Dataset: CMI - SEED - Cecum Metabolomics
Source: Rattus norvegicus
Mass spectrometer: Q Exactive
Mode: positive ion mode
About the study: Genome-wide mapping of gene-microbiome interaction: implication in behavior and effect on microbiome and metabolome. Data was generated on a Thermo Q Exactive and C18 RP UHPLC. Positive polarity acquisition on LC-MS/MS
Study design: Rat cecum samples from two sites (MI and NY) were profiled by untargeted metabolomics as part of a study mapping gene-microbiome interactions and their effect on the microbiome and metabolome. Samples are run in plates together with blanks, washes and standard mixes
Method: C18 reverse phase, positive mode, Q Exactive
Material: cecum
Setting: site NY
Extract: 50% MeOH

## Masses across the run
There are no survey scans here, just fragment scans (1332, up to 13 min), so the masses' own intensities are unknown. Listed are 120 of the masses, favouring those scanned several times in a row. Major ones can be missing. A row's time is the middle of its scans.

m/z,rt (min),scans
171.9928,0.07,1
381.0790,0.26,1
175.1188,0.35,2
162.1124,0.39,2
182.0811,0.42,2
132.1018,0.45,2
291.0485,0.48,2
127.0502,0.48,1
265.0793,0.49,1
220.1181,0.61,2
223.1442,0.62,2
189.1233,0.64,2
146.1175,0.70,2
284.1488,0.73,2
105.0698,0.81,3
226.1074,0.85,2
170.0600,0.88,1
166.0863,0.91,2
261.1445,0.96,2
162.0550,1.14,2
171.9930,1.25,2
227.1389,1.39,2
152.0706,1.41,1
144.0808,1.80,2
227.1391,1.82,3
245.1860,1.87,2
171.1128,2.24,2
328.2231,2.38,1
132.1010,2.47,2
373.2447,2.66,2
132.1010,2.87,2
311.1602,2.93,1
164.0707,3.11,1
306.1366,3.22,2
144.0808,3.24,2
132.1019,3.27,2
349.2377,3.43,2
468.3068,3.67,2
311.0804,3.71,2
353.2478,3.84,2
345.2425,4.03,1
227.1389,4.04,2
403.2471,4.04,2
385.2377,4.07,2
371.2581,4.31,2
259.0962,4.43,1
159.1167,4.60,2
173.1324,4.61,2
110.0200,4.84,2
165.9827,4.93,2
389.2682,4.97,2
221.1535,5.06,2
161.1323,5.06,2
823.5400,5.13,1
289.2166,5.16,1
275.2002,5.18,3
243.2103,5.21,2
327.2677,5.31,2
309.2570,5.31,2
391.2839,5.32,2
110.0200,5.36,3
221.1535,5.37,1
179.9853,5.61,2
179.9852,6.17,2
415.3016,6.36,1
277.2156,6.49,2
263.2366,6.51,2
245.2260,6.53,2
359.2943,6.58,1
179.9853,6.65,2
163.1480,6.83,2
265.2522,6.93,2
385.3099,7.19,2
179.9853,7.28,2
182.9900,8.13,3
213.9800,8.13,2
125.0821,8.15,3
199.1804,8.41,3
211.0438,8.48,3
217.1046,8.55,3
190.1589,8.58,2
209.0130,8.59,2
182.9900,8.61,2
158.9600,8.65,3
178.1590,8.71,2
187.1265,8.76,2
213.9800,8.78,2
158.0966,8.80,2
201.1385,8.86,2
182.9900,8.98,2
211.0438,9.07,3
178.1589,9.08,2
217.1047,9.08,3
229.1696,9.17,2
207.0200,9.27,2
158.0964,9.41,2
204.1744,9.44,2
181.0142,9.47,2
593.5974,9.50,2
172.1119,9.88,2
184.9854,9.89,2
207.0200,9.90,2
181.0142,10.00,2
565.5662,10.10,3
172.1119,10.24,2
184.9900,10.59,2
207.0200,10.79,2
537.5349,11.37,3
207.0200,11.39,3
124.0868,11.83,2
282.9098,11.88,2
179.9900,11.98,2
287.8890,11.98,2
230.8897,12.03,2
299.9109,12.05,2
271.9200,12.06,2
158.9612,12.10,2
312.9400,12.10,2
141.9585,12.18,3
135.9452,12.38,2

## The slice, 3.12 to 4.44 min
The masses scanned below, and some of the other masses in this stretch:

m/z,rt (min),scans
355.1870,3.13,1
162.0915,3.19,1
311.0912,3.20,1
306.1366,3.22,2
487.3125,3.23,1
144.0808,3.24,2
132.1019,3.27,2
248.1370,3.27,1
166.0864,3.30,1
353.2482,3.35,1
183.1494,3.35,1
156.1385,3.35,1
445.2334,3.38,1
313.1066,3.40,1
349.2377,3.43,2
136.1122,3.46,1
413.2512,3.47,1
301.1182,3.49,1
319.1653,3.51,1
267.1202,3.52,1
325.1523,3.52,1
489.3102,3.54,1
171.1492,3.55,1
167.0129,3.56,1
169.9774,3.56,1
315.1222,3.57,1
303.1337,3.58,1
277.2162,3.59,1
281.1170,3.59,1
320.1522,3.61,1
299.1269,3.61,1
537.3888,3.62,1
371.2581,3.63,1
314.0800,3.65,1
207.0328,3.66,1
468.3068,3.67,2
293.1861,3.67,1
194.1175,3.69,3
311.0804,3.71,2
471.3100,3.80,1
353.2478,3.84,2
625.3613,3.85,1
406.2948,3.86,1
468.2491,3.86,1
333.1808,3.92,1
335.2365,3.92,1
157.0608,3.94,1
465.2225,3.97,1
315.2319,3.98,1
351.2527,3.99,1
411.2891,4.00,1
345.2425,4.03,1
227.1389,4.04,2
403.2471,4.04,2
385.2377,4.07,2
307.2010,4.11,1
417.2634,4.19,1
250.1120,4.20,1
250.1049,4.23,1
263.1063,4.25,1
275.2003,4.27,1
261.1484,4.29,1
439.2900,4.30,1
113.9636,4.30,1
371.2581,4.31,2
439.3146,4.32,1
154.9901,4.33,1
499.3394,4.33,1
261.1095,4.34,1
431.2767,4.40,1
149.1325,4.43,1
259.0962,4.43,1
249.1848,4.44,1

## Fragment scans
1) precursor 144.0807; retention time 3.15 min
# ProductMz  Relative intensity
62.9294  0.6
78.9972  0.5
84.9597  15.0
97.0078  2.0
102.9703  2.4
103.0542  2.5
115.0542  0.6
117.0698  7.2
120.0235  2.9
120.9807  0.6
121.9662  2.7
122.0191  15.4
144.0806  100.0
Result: Neutral losses: HCN to 117.0698. The ion is C10H10N+. Another ion of the same compound would help confirm this.

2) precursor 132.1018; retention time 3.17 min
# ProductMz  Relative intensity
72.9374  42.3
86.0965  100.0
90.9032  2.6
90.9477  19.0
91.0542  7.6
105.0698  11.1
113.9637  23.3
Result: C6H14NO2+; most likely C6H13NO2 as [M+H]+. No structure assigned.
Possible structures for C6H13NO2 [M+H]+ (probability): Leucine, CC(C)CC(N)C(=O)O, p=0.49 | Isoleucine, CCC(C)C(N)C(=O)O, p=0.06 | none of these, p=0.45

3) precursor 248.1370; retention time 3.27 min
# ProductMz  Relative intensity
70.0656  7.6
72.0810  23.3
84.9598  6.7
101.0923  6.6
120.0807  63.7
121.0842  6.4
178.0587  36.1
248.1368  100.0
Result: Best ion formula, uncertain: C11H19N3NaO2+. A better scan would help confirm this.

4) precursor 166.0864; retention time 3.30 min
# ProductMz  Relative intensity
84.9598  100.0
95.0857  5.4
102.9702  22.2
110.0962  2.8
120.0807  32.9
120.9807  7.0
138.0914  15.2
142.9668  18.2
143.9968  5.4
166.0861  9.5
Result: Neutral losses: CO to 138.0914, CH2O2 to 120.0807. The ion is C9H12NO2+. Some main peaks are unassigned, so the spectrum may be mixed.

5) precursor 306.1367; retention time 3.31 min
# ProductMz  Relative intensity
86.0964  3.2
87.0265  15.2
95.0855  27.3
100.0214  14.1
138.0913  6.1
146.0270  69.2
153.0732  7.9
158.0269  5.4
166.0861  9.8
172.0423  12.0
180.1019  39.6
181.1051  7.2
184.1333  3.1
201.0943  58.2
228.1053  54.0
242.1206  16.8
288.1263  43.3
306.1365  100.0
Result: Peaks explained: 288.1263 C13H22NO4S+, 228.1053 C11H18NO2S+, 201.0943 C10H17O2S+, 180.1019 C10H14NO2+, 146.0270 C5H8NO2S+, 95.0855 C7H11+. C13H24NO5S+; most likely C13H23NO5S as [M+H]+. No structure assigned.

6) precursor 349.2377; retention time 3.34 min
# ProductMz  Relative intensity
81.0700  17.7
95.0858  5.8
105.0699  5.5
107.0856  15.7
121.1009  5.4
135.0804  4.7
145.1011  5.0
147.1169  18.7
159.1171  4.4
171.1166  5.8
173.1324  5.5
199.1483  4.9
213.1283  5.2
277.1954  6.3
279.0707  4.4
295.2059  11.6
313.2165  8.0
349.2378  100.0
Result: Neutral losses: 2 H2O to 313.2165, 3 H2O to 295.2059. Assigned product ions: 147.1169 C11H15+, 81.0700 C6H9+. [M+H]+ of C21H32O4; best candidate, uncertain: Alfadolone, CC12CC(=O)C3C(CCC4CC(O)CCC43C)C1CCC2C(=O)CO.
Possible structures for C21H32O4 [M+H]+ (probability): Alfadolone, CC12CC(=O)C3C(CCC4CC(O)CCC43C)C1CCC2C(=O)CO, p=0.63 | CC(=O)C1(O)CCC2C3CCC4CC(O)CCC4(C)C3C(=O)CC21C, p=0.05 | CC12CCC(O)CC1CCC1C2CCC2(C)C1CC1OC12C(=O)CO, p=0.04 | none of these, p=0.28

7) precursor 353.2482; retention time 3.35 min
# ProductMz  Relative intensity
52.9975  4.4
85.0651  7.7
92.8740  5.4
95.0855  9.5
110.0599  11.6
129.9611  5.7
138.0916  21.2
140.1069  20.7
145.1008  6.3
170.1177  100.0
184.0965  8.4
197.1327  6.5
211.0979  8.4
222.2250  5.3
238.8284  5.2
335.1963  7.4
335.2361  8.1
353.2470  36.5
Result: Fragments with one fitting formula: 140.1069 C8H14NO+, 138.0916 C8H12NO+, 110.0599 C6H8NO+, 95.0855 C7H11+, 85.0651 C5H9O+. No confident formula. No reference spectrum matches.

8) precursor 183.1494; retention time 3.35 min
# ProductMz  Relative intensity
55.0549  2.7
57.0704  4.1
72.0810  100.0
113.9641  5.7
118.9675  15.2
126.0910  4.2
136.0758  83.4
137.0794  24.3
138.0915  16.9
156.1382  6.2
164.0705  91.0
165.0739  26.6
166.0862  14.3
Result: Neutral losses: C2H7N to 138.0915. Fragment formulas: 156.1382 C9H18NO+, 138.0915 C8H12NO+, 72.0810 C4H10N+. The ion is C10H19N2O+. Some main peaks are unassigned, so the spectrum may be mixed.

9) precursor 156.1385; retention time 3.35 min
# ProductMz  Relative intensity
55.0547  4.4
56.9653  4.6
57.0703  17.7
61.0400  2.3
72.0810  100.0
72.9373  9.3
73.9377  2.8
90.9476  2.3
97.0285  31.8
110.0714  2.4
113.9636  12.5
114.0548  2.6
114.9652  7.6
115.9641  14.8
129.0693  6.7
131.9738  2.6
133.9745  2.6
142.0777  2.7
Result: Peaks explained: 72.0810 C4H10N+, 57.0703 C4H9+, 55.0547 C4H7+. C9H18NO+; most likely C9H17NO as [M+H]+. No structure assigned.

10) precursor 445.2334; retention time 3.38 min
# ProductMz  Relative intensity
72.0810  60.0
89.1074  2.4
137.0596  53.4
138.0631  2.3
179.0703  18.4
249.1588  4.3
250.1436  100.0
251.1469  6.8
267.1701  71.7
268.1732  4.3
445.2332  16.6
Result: Fragments: 267.1701 C14H23N2O3+, 250.1436 C14H20NO3+, 72.0810 C4H10N+. [M+H]+ of C24H32N2O6; best candidate, uncertain: JBIR-94, COc1cc(CCC(=O)NCCCCNC(=O)CCc2ccc(O)c(OC)c2)ccc1O.
Possible structures for C24H32N2O6 [M+H]+ (probability): JBIR-94, COc1cc(CCC(=O)NCCCCNC(=O)CCc2ccc(O)c(OC)c2)ccc1O, p=0.70 | none of these, p=0.30

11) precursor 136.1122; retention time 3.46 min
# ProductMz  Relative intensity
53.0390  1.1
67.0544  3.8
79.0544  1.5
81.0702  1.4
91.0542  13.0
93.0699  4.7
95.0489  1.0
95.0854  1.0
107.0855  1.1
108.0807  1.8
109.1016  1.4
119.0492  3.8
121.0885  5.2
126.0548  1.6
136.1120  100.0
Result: Fragments: 108.0807 C7H10N+, 93.0699 C7H9+, 91.0542 C7H7+, 81.0702 C6H9+, 79.0544 C6H7+, 67.0544 C5H7+. The ion is C9H14N+.

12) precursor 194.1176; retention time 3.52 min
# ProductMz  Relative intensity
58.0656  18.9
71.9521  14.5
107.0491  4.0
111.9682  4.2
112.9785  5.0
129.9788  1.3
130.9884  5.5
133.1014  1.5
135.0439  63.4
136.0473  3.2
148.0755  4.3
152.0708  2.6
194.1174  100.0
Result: Neutral losses: C3H9N to 135.0439. Fragment formulas: 135.0439 C8H7O2+, 58.0656 C3H8N+. C11H16NO2+; most likely C11H16NO2 as [M]+. No structure assigned.
Possible structures for C11H16NO2 [M]+ (probability): (4-carboxyphenyl)methyl-trimethylazanium, C[N+](C)(C)Cc1ccc(C(=O)O)cc1, p=0.48 | (3-carboxyphenyl)methyl-trimethylazanium, C[N+](C)(C)Cc1cccc(C(=O)O)c1, p=0.03 | none of these, p=0.49

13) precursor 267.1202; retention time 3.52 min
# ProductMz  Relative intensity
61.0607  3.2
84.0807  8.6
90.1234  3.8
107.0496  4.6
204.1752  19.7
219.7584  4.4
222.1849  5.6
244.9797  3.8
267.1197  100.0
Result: Fragments with one fitting formula: 84.0807 C5H10N+. Possible markers: 84.0807 (lysine or pipecolate immonium). No confident formula. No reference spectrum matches.

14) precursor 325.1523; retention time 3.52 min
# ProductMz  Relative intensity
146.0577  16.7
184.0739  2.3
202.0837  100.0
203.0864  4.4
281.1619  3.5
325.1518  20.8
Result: Fragments: 202.0837 C10H13NNaO2+, 146.0577 C7H9NNaO+. C17H22N2NaO3+; most likely C17H22N2O3 as [M+Na]+. No structure assigned.

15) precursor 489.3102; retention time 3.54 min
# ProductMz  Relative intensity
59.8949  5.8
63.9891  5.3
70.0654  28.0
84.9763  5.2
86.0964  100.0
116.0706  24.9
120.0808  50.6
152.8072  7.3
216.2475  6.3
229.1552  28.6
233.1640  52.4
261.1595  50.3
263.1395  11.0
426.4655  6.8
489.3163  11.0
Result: Formula candidates: C31H41N2O3+ 0.61. Top candidate: [M+H]+ of C31H40N2O3. Assuming C31H41N2O3+: peaks explained: 233.1640 C14H21N2O+, 86.0964 C5H12N+. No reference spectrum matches.

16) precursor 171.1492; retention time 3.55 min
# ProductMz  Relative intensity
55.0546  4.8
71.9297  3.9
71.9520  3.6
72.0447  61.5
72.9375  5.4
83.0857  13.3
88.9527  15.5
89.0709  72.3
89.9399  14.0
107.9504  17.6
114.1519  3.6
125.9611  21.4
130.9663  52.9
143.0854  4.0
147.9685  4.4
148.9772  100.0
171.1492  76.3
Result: Peaks explained: 89.0709 C3H9N2O+, 83.0857 C6H11+, 72.0447 C3H6NO+. Best ion formula, uncertain: C9H19N2O+.

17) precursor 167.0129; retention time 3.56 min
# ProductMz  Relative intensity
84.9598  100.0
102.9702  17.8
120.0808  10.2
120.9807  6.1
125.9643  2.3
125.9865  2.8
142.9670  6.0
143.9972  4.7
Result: Reads as calcium adduct ion (CaC5H7N2O2+).

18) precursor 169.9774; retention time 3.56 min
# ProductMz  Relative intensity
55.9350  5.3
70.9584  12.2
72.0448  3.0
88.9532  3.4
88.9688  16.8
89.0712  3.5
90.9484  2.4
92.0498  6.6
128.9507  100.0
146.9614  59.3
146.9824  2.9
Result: Likely inorganic or metal-containing ion.

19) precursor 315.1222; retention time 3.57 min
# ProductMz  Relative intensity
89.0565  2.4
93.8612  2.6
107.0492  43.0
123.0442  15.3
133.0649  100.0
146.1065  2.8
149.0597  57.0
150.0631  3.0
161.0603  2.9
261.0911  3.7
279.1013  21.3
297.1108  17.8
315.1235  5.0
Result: Neutral losses: H2O to 297.1108, 2 H2O to 279.1013. Assigned product ions: 279.1013 C18H15O3+, 149.0597 C9H9O2+, 133.0649 C9H9O+, 107.0492 C7H7O+. C18H19O5+; most likely C18H18O5 as [M+H]+. No structure assigned. Likely class: Furanoid lignans.
Possible structures for C18H18O5 [M+H]+ (probability): 5-Hydroxyenterolactone, O=C1OCC(Cc2cccc(O)c2)C1Cc1cc(O)cc(O)c1, p=0.26 | 4'-Hydroxyenterolactone, O=C1OCC(Cc2ccc(O)c(O)c2)C1Cc1cccc(O)c1, p=0.10 | 4-Hydroxyenterolactone, O=C1OCC(Cc2cccc(O)c2)C1Cc1ccc(O)c(O)c1, p=0.08 | 6'-Hydroxyenterolactone, O=C1OCC(Cc2cc(O)ccc2O)C1Cc1cccc(O)c1, p=0.04 | 6-Hydroxyenterolactone, O=C1OCC(Cc2cccc(O)c2)C1Cc1cc(O)ccc1O, p=0.04 | none of these, p=0.48

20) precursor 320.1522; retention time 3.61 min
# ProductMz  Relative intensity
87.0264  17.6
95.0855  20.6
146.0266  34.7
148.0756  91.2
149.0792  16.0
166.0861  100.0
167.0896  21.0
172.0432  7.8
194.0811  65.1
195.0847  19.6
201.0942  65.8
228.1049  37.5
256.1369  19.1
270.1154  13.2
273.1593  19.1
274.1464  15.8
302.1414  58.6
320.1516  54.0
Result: Neutral losses: H2O to 302.1414, CH2O2 to 274.1464, CH2O2 + H2O to 256.1369. Peaks explained: 201.0942 C10H17O2S+, 166.0861 C9H12NO2+, 148.0756 C9H10NO+. Best ion formula, uncertain: C14H26NO5S+.

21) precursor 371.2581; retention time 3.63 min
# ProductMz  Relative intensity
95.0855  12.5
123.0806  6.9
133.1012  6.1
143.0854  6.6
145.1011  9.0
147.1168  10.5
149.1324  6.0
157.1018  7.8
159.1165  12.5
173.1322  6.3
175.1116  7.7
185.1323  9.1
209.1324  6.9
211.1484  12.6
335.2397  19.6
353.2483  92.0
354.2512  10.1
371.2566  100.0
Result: Assigned ions: 353.2483 C24H33O2+, 211.1484 C16H19+, 95.0855 C7H11+. C24H35O3+; most likely C24H38O5 as [M+H-2H2O]+. No structure assigned.
Possible structures for C24H38O5 [M+H-2H2O]+ (probability): CC(CCC(=O)O)C1CCC2C3C(=CC(O)C12C)C1(C)CCC(O)CC1CC3O, p=0.12 | CC(CCC(=O)O)C1CCC2C3C(=O)C(O)C4CC(O)CCC4(C)C3CCC12C, p=0.10 | CC(CCC(=O)O)C1CCC2C3C(O)C=C4CC(O)CCC4(C)C3C(O)CC12C, p=0.03 | none of these, p=0.75

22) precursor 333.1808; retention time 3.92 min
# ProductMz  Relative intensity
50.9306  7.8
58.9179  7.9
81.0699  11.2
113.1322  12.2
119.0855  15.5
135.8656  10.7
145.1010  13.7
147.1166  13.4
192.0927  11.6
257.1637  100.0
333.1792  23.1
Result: C18H25N2O4+; most likely C18H24N2O4 as [M+H]+. No structure assigned. A better scan would help confirm this.

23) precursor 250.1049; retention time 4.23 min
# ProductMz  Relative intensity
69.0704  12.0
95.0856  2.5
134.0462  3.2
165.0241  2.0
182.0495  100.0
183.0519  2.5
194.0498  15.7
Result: Best ion formula, uncertain: C11H17NNaO4+. Another ion of the same compound would help confirm this. Some main peaks are unassigned, so the spectrum may be mixed.

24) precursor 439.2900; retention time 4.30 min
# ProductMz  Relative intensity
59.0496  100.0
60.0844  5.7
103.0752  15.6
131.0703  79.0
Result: Assigned ions: 131.0703 C6H11O3+, 103.0752 C5H11O2+, 59.0496 C3H7O+. C21H43O9+; most likely C21H42O9 as [M+H]+. No structure assigned.
Possible structures for C21H42O9 [M+H]+ (probability): CC(O)COC(C)COC(C)COC(C)COC(C)COC(C)COC(C)C(=O)O (in silico), p=0.17 | CC(O)COC(C)COC(C)COC(C)COC(C)COC(C)COCCC(=O)O, p=0.08 | none of these, p=0.75

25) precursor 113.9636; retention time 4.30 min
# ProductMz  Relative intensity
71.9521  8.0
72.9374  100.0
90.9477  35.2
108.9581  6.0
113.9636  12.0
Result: Likely inorganic or metal-containing ion.

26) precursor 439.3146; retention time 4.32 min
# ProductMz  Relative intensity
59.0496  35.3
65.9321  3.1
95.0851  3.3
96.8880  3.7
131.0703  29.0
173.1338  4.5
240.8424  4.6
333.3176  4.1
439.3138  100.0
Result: Fragments with one fitting formula: 131.0703 C6H11O3+, 95.0851 C7H11+, 59.0496 C3H7O+. No confident formula. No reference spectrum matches.

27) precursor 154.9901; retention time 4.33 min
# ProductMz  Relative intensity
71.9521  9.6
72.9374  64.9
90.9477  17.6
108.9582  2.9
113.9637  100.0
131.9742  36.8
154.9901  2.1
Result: Likely inorganic or metal-containing ion.

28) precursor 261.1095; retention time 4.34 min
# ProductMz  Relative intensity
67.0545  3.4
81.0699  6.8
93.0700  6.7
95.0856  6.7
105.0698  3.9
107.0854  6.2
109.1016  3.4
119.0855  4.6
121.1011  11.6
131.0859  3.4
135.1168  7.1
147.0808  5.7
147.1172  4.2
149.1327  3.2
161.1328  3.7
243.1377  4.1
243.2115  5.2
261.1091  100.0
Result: Fragment formulas: 135.1168 C10H15+, 121.1011 C9H13+, 81.0699 C6H9+. Best ion formula, uncertain: C13H18NaO4+.

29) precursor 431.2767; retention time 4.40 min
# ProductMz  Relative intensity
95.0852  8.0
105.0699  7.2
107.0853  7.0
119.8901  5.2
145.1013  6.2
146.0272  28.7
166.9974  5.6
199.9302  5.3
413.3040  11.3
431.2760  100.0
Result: Best ion formula, uncertain: C24H40NaO5+. A better scan would help confirm this.

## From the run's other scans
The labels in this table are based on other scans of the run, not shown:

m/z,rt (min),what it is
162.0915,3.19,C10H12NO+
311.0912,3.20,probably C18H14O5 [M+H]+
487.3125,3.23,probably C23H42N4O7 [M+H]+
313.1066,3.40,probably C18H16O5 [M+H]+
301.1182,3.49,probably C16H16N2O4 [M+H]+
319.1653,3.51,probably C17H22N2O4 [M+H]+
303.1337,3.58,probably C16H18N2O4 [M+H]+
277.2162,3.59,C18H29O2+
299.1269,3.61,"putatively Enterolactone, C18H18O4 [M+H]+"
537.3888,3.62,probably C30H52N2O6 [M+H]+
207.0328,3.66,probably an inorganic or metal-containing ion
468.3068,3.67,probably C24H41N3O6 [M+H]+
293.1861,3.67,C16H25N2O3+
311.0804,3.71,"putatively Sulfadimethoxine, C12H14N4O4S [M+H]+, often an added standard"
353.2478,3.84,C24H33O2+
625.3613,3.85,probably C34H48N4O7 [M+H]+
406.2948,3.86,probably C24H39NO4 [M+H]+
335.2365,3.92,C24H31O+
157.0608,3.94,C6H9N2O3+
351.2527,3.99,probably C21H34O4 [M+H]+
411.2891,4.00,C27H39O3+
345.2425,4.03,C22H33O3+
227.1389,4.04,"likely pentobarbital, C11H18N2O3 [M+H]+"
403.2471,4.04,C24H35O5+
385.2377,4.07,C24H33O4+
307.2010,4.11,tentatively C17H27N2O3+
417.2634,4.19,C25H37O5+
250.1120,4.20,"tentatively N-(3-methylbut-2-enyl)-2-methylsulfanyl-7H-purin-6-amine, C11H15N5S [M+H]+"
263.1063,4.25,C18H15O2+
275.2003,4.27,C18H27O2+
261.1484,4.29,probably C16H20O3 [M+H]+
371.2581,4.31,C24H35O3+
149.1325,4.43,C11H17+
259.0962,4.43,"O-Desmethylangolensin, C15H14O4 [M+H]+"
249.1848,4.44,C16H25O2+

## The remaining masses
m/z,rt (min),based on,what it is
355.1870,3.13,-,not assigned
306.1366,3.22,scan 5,probably C13H23NO5S [M+H]+
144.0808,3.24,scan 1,probably C10H10N+
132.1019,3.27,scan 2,probably C6H13NO2 [M+H]+
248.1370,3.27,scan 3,tentatively C11H19N3NaO2+
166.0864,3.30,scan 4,probably C9H12NO2+ (the spectrum may be mixed)
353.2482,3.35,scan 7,not assigned
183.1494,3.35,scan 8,probably C10H19N2O+ (the spectrum may be mixed)
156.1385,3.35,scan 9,probably C9H17NO [M+H]+
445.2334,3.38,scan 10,"tentatively JBIR-94, C24H32N2O6 [M+H]+"
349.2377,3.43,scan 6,"tentatively Alfadolone, C21H32O4 [M+H]+"
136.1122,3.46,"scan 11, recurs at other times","C9H14N+ (perhaps background, or a peak's tail)"
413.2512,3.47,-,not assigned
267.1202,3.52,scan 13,not assigned
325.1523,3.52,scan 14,probably C17H22N2O3 [M+Na]+
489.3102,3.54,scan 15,not assigned
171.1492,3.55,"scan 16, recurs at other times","tentatively C9H19N2O+ (perhaps background, or a peak's tail)"
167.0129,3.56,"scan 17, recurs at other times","probably a calcium adduct ion (perhaps background, or a peak's tail)"
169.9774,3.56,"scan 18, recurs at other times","probably an inorganic or metal-containing ion (perhaps background, or a peak's tail)"
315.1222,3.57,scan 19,probably C18H18O5 [M+H]+
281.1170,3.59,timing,probably [M+H-H2O]+ of the molecule that gives 299.1269 (putatively Enterolactone)
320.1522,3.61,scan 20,tentatively C14H26NO5S+
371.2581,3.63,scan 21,probably C24H38O5 [M+H-2H2O]+
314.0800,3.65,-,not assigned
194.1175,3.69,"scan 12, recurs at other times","probably C11H16NO2 [M]+ (perhaps background, or a peak's tail)"
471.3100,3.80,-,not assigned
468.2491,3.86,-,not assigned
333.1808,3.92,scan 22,probably C18H24N2O4 [M+H]+
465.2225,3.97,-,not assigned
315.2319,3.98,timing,probably [M+H-2H2O]+ of the molecule that gives 351.2527 (C21H34O4)
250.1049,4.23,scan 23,tentatively C11H17NNaO4+ (the spectrum may be mixed)
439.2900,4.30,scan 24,probably C21H42O9 [M+H]+
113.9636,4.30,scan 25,probably an inorganic or metal-containing ion
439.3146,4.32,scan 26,not assigned
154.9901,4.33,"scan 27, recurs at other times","probably an inorganic or metal-containing ion (perhaps background, or a peak's tail)"
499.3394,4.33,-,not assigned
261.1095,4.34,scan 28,tentatively C13H18NaO4+
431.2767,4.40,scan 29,tentatively C24H40NaO5+

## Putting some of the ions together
- At 3.61 min, 2 masses probably come from one molecule, putatively Enterolactone (C18H18O4): 299.1269 [M+H]+ and 281.1170 [M+H-H2O]+.
- At 3.99 min, 2 masses probably come from one molecule, C21H34O4: 351.2527 [M+H]+ and 315.2319 [M+H-2H2O]+.